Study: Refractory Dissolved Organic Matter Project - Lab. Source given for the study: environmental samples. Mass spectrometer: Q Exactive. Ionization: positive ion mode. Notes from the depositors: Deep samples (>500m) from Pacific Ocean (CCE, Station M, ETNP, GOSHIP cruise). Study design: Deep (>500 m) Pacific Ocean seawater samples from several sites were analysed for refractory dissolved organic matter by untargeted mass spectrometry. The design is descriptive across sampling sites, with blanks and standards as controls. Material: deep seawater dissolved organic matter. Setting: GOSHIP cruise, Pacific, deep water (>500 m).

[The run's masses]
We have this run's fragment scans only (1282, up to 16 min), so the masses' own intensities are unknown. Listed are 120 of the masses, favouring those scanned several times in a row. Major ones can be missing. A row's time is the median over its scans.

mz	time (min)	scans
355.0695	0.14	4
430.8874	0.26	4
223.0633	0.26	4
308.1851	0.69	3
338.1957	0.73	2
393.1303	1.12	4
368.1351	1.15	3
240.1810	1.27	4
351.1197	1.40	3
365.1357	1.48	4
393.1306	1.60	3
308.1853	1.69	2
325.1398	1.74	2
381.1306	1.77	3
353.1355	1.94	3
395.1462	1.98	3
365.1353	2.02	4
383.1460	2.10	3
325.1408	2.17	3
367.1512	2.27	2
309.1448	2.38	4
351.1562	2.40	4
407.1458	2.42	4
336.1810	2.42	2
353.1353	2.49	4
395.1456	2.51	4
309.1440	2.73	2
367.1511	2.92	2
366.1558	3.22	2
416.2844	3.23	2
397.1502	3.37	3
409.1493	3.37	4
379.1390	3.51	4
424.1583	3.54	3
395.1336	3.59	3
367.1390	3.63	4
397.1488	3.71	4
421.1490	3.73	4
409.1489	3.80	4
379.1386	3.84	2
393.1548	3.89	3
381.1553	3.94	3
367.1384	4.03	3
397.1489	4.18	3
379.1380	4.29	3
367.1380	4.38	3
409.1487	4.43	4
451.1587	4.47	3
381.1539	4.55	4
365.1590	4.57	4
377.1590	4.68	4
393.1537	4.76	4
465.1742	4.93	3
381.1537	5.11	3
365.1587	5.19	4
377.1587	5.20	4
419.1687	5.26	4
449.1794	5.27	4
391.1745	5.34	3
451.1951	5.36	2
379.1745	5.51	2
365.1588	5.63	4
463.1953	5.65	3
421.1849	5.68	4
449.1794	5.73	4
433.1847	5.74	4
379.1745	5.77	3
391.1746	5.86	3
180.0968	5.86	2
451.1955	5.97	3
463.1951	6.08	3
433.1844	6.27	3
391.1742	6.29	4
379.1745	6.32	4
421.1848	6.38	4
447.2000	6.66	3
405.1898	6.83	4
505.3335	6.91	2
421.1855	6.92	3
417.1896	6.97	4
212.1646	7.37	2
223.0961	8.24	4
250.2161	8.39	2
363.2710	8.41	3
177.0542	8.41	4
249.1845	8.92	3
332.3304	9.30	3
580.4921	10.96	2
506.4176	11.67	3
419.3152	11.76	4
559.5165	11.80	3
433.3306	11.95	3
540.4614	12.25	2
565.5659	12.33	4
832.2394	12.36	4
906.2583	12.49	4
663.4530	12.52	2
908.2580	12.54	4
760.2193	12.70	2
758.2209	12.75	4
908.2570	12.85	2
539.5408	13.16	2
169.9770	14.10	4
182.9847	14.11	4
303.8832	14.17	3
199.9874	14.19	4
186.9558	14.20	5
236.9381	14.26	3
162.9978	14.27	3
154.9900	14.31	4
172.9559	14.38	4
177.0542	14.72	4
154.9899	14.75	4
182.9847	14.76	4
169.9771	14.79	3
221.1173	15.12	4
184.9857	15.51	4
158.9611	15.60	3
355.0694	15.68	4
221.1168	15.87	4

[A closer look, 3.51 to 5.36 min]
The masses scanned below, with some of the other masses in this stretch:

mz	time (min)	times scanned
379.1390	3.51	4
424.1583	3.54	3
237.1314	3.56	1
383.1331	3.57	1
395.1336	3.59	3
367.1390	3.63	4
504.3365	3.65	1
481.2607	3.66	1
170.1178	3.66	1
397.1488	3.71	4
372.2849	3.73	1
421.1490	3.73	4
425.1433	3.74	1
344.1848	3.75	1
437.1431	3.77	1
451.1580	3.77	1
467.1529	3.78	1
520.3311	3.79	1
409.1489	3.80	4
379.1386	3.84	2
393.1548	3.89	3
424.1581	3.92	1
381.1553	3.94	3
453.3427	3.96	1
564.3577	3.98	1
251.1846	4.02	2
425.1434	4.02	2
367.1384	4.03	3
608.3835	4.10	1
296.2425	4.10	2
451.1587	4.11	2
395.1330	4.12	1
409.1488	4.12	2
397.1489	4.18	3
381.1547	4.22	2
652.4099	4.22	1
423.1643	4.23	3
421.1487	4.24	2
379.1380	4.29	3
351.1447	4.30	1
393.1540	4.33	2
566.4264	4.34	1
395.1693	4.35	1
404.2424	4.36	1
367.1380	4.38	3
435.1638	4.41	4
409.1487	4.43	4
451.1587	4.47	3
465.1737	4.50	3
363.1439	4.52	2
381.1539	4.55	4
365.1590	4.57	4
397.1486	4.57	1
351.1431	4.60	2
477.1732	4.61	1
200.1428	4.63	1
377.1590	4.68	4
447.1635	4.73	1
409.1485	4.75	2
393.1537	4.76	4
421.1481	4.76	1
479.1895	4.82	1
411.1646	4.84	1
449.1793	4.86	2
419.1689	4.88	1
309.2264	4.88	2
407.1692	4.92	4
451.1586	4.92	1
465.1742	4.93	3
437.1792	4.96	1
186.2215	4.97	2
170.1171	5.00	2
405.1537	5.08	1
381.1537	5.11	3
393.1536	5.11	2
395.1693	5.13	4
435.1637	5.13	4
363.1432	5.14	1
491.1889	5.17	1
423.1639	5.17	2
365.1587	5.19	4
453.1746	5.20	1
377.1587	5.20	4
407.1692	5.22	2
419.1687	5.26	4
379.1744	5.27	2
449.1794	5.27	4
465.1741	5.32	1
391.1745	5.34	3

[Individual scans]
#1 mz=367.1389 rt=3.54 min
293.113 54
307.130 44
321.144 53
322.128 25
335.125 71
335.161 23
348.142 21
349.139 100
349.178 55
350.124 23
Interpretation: Ion formula probably C18H23O8+. This scan alone may not settle the call.

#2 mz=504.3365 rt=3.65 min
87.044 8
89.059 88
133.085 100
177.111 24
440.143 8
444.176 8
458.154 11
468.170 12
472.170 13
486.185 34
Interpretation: Ion C22H50NO11+, likely [M+NH4]+ of C22H46O11; structure open. (p = 0.80). Class: Organooxygen compounds. This scan alone may not settle the call.
Structure candidates for C22H46O11 [M+NH4]+, most likely first:
- 0.07 CCOCCOCCOCCOCCOCCOCCOCCOCCOCCOCCO
- 0.05 OCCOCCOCCOCCOCCCCOCCOCCOCCOCCOCCO
- 0.88 not listed
Assigned peaks:
- 87.044: C4H7O2+
- 89.059: C4H9O2+
- 133.085: C6H13O3+
- 177.111: C8H17O4+

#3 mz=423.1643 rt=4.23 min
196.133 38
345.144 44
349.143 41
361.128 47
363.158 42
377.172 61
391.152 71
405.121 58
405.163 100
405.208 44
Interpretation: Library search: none. No formula scored well.

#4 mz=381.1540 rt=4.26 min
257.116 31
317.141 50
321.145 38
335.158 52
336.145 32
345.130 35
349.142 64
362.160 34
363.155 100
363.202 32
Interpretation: Ion formula C19H25O8+; adduct and structure open. This scan alone may not settle the call.

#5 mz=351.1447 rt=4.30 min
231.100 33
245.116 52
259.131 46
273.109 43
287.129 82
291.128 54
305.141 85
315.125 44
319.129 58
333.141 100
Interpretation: Ion C18H23O7+, likely [M+H]+ of C18H22O7; structure open.

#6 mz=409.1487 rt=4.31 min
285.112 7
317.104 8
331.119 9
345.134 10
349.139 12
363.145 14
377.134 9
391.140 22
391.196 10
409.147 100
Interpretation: Ion formula probably C20H25O9+.

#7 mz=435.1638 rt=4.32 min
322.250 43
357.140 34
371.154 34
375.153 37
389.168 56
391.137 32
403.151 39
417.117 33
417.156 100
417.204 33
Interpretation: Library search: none. No formula scored well.

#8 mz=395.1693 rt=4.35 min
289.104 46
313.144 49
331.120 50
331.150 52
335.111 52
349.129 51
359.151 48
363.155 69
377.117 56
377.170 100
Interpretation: Ion C20H27O8+, likely [M+H]+ of C20H26O8; structure open.

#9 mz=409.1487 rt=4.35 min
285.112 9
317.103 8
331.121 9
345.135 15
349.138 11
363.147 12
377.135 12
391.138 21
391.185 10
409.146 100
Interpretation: Ion formula probably C20H25O9+.

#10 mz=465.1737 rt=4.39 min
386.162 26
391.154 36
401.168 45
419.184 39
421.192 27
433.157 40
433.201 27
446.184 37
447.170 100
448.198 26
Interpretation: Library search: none. No formula scored well.

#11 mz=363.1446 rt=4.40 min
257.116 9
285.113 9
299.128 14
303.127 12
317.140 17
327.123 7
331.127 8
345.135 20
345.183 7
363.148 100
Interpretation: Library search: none. No formula scored well. Mass differences fit 2 H2O to 327.123, CH2O2 + H2O to 299.128.

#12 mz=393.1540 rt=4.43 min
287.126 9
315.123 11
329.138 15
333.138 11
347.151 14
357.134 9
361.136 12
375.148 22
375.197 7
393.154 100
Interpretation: Ion formula probably C20H25O8+.

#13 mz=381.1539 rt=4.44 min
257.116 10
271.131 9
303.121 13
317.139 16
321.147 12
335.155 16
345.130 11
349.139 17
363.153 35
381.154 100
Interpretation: Ion formula C19H25O8+; adduct and structure open. This scan alone may not settle the call.

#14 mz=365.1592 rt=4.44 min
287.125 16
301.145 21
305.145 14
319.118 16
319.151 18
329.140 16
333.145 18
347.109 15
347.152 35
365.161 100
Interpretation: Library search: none. No formula scored well. Mass differences fit C2H6O to 319.118.

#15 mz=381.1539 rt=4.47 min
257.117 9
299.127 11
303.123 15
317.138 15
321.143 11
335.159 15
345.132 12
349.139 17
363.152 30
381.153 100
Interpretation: Ion C19H25O8+, likely [M+H]+ of C19H24O8; structure open.

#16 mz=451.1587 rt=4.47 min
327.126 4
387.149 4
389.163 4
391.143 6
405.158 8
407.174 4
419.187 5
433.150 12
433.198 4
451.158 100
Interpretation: Ion formula probably C22H27O10+.

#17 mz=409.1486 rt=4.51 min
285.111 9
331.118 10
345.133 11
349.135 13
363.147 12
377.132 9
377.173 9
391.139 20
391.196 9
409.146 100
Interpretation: Ion formula C20H25O9+; adduct and structure open. This scan alone may not settle the call.

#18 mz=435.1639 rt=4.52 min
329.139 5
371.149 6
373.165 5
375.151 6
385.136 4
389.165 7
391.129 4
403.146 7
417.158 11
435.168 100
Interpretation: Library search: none. No formula scored well.

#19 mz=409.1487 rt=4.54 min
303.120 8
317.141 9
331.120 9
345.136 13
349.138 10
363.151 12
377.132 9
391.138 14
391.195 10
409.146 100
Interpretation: Tentatively Eurycomanone, C=C1C(O)C2(O)OCC34C(CC5C(C)=CC(=O)C(O)C5(C)C23)OC(=O)C(O)C14O or a related isomer (C20H24O9, [M+H]+).

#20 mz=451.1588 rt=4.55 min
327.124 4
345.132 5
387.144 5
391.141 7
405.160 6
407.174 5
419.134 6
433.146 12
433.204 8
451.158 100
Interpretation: Ion formula C22H27O10+; adduct and structure open.

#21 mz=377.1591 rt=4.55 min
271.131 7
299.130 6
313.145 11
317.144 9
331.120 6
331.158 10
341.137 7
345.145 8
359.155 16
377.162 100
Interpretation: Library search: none. No formula scored well. Mass differences fit 2 H2O to 341.137.

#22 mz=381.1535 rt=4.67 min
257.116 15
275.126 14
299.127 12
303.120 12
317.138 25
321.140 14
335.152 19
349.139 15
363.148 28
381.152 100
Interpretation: Ion C19H25O8+, likely [M+H]+ of C19H24O8; structure open. (p = 0.76).
Assigned peaks:
- 257.116: C16H17O3+
- 299.127: C18H19O4+
- 317.138: C18H21O5+ (loss of CH2O2 + H2O)
- 381.152: C19H25O8+ precursor

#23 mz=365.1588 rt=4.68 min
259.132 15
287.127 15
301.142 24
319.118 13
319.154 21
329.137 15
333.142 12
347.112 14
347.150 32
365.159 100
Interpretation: Ion C19H25O7+, likely [M+H]+ of C19H24O7; structure open. (p = 0.94).
Assigned peaks:
- 259.132: C16H19O3+
- 287.127: C17H19O4+ (loss of C2H6O3)
- 301.142: C18H21O4+ (loss of CH2O2 + H2O)
- 329.137: C19H21O5+ (loss of 2 H2O)
- 365.159: C19H25O7+ precursor

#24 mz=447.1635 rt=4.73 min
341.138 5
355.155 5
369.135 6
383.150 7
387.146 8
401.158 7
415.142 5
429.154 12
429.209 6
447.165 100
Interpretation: Ion formula C23H27O9+; adduct and structure open.

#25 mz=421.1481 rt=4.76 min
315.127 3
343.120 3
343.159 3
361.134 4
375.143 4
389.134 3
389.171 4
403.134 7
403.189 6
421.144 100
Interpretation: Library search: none. No formula scored well. Mass differences fit CH2O2 to 375.143.

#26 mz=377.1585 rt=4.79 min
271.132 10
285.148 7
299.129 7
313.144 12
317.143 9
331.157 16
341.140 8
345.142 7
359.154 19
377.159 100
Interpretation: Ion formula probably C20H25O7+. This scan alone may not settle the call.

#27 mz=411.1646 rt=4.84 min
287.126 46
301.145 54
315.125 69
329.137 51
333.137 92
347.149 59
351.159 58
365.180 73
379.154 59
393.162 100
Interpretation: Ion formula C20H27O9+; adduct and structure open. This scan alone may not settle the call.

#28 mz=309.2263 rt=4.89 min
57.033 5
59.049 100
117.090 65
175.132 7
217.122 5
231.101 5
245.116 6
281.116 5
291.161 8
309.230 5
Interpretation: [M+H]+ of C15H32O6; probably PPG (5), CC(O)COC(C)COC(C)COC(C)COC(C)CO or a near isomer. (p = 0.73). Class: Organooxygen compounds. This scan alone may not settle the call.
Structure candidates for C15H32O6 [M+H]+, most likely first:
- 0.39 PPG (5), CC(O)COC(C)COC(C)COC(C)COC(C)CO
- 0.61 not listed
Assigned peaks:
- 57.033: C3H5O+
- 59.049: C3H7O+
- 117.090: C6H13O2+
- 175.132: C9H19O3+

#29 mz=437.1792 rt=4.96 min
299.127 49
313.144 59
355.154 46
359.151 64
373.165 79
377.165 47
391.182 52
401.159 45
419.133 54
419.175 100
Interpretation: Ion formula probably C22H29O9+.

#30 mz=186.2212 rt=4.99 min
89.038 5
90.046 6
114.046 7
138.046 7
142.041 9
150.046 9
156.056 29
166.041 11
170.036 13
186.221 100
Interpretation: Ion formula probably C12H28N+. The call may need more than this one scan.

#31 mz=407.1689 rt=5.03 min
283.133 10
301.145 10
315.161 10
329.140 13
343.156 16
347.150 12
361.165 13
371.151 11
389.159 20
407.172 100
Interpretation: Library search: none. No formula scored well.

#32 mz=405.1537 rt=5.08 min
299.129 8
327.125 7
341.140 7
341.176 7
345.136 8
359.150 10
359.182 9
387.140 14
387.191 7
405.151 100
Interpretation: Ion formula C21H25O8+; adduct and structure open. This scan alone may not settle the call.

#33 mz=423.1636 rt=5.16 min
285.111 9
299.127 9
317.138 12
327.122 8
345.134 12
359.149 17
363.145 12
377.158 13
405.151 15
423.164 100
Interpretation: Ion C21H27O9+, likely [M+H]+ of C21H26O9; structure open. (p = 0.81).
Assigned peaks:
- 285.111: C17H17O4+
- 299.127: C18H19O4+
- 317.138: C18H21O5+
- 327.122: C19H19O5+
- 377.158: C20H25O7+ (loss of CH2O2)
- 423.164: C21H27O9+ precursor

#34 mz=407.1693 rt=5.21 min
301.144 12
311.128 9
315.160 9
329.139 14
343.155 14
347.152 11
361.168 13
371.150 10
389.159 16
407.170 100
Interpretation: Ion C21H27O8+, likely [M+H]+ of C21H26O8; structure open.

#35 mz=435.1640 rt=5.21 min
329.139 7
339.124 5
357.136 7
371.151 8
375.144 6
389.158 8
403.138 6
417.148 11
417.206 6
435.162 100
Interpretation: Ion formula probably C22H27O9+. This scan alone may not settle the call.

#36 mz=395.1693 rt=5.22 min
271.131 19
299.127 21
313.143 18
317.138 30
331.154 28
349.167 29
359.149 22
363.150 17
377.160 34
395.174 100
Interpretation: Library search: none. No formula scored well. Mass differences fit CH2O2 + H2O to 331.154.

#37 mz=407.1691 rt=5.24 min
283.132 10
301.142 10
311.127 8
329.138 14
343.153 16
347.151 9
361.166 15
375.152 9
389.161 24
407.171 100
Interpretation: Ion C21H27O8+, likely [M+H]+ of C21H26O8; structure open. (p = 0.78).
Assigned peaks:
- 283.132: C18H19O3+
- 301.142: C18H21O4+
- 311.127: C19H19O4+
- 329.138: C19H21O5+ (loss of C2H6O3)
- 343.153: C20H23O5+ (loss of CH2O2 + H2O)
- 407.171: C21H27O8+ precursor

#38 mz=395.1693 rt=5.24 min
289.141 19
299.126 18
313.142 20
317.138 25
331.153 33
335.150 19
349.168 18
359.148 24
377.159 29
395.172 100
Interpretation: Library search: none. Formula candidates: C21H23N4O4+ 0.12. Mass differences fit H2O to 377.159, 2 H2O to 359.148, CH2O2 + H2O to 331.153.

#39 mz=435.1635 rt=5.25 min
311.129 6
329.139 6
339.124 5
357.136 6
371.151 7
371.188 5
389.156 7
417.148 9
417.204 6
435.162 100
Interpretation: Ion formula C22H27O9+; adduct and structure open. This scan alone may not settle the call.

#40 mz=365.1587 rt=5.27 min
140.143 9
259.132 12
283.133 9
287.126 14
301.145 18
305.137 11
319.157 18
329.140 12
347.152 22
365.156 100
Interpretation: Ion formula C19H25O7+; adduct and structure open. This scan alone may not settle the call.

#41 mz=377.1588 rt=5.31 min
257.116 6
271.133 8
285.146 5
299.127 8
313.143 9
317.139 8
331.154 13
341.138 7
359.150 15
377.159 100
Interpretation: Ion C20H25O7+, likely [M+H]+ of C20H24O7; structure open. (p = 0.80).
Assigned peaks:
- 257.116: C16H17O3+
- 271.133: C17H19O3+
- 299.127: C18H19O4+ (loss of C2H6O3)
- 313.143: C19H21O4+ (loss of CH2O2 + H2O)
- 341.138: C20H21O5+ (loss of 2 H2O)
- 377.159: C20H25O7+ precursor

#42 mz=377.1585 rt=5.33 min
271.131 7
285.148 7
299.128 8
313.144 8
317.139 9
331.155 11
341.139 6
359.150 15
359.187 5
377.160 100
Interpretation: Ion C20H25O7+, likely [M+H]+ of C20H24O7; structure open.

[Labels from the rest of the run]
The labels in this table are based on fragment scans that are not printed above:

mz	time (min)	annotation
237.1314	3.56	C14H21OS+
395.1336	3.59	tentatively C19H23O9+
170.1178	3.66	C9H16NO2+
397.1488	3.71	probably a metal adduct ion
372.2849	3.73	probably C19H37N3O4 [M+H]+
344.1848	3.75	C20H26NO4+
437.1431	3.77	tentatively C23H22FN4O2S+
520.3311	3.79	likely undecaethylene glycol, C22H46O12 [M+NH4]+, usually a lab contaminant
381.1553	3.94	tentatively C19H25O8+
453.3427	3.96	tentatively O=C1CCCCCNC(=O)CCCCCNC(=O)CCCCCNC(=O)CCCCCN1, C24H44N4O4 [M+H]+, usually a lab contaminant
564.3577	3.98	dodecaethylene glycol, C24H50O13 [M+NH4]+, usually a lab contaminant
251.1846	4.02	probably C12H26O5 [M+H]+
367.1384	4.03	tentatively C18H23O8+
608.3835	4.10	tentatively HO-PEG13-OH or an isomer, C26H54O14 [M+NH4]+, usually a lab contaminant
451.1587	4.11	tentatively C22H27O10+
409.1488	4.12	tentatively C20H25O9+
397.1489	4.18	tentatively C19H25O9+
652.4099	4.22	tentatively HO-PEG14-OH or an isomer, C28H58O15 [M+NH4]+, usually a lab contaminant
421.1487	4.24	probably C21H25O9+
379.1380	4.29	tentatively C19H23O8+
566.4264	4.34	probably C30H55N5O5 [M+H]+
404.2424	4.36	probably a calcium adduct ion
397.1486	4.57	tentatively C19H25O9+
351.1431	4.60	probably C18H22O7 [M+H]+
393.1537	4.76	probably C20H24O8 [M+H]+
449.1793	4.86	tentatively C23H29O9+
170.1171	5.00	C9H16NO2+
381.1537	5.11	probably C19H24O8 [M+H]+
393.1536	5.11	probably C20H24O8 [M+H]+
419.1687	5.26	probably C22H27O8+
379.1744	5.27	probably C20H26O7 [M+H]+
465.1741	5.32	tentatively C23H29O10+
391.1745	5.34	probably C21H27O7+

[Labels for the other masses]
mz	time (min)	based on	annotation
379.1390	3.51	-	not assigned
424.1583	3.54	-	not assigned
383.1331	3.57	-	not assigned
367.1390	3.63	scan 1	tentatively C18H23O8+
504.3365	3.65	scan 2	probably C22H46O11 [M+NH4]+
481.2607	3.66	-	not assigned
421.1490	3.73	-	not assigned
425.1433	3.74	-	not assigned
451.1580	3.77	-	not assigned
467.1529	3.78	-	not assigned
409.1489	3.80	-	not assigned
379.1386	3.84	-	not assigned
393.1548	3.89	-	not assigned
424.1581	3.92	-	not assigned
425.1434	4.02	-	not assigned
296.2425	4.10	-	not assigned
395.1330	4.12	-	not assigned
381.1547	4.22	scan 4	probably C19H25O8+
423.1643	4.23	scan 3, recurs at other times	not assigned (perhaps background, or a peak's tail)
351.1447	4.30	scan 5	probably C18H22O7 [M+H]+
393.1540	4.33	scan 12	tentatively C20H25O8+
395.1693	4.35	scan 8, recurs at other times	probably C20H26O8 [M+H]+ (perhaps background, or a peak's tail)
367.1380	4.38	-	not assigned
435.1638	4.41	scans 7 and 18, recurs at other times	not assigned (perhaps background, or a peak's tail)
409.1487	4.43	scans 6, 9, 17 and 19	tentatively Eurycomanone or an isomer, C20H24O9 [M+H]+
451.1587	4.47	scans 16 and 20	tentatively C22H27O10+
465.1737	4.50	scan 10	not assigned
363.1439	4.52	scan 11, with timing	probably [M+H-H2O]+ of the molecule that gives 381.1539 (C19H24O8)
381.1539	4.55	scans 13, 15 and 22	probably C19H24O8 [M+H]+
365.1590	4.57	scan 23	probably C19H24O7 [M+H]+
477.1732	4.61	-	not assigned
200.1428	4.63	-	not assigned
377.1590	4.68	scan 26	tentatively C20H25O7+
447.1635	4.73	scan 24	probably C23H27O9+
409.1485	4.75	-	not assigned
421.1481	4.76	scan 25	not assigned
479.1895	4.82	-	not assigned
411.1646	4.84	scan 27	probably C20H27O9+
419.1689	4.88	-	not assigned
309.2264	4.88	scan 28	likely PPG (5) or an isomer, C15H32O6 [M+H]+, usually a lab contaminant
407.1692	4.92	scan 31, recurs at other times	not assigned (perhaps background, or a peak's tail)
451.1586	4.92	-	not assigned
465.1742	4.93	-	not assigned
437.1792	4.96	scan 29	tentatively C22H29O9+
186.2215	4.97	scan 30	tentatively C12H28N+
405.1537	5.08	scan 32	probably C21H25O8+
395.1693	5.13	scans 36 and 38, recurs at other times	not assigned (perhaps background, or a peak's tail)
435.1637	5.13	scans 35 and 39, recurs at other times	tentatively C22H27O9+ (perhaps background, or a peak's tail)
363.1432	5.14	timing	probably [M+H-H2O]+ of the molecule that gives 381.1537 (C19H24O8)
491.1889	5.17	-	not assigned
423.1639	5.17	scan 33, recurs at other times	probably C21H26O9 [M+H]+ (perhaps background, or a peak's tail)
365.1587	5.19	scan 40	probably C19H25O7+
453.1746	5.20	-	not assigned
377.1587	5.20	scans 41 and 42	probably C20H24O7 [M+H]+
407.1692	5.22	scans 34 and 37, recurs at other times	probably C21H26O8 [M+H]+ (perhaps background, or a peak's tail)
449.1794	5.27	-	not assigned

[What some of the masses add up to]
- At 4.55 min, 2 masses probably come from one molecule, C19H24O8: 381.1539 [M+H]+ and 363.1439 [M+H-H2O]+.
- At 5.11 min, 2 masses probably come from one molecule, C19H24O8: 381.1537 [M+H]+ and 363.1432 [M+H-H2O]+.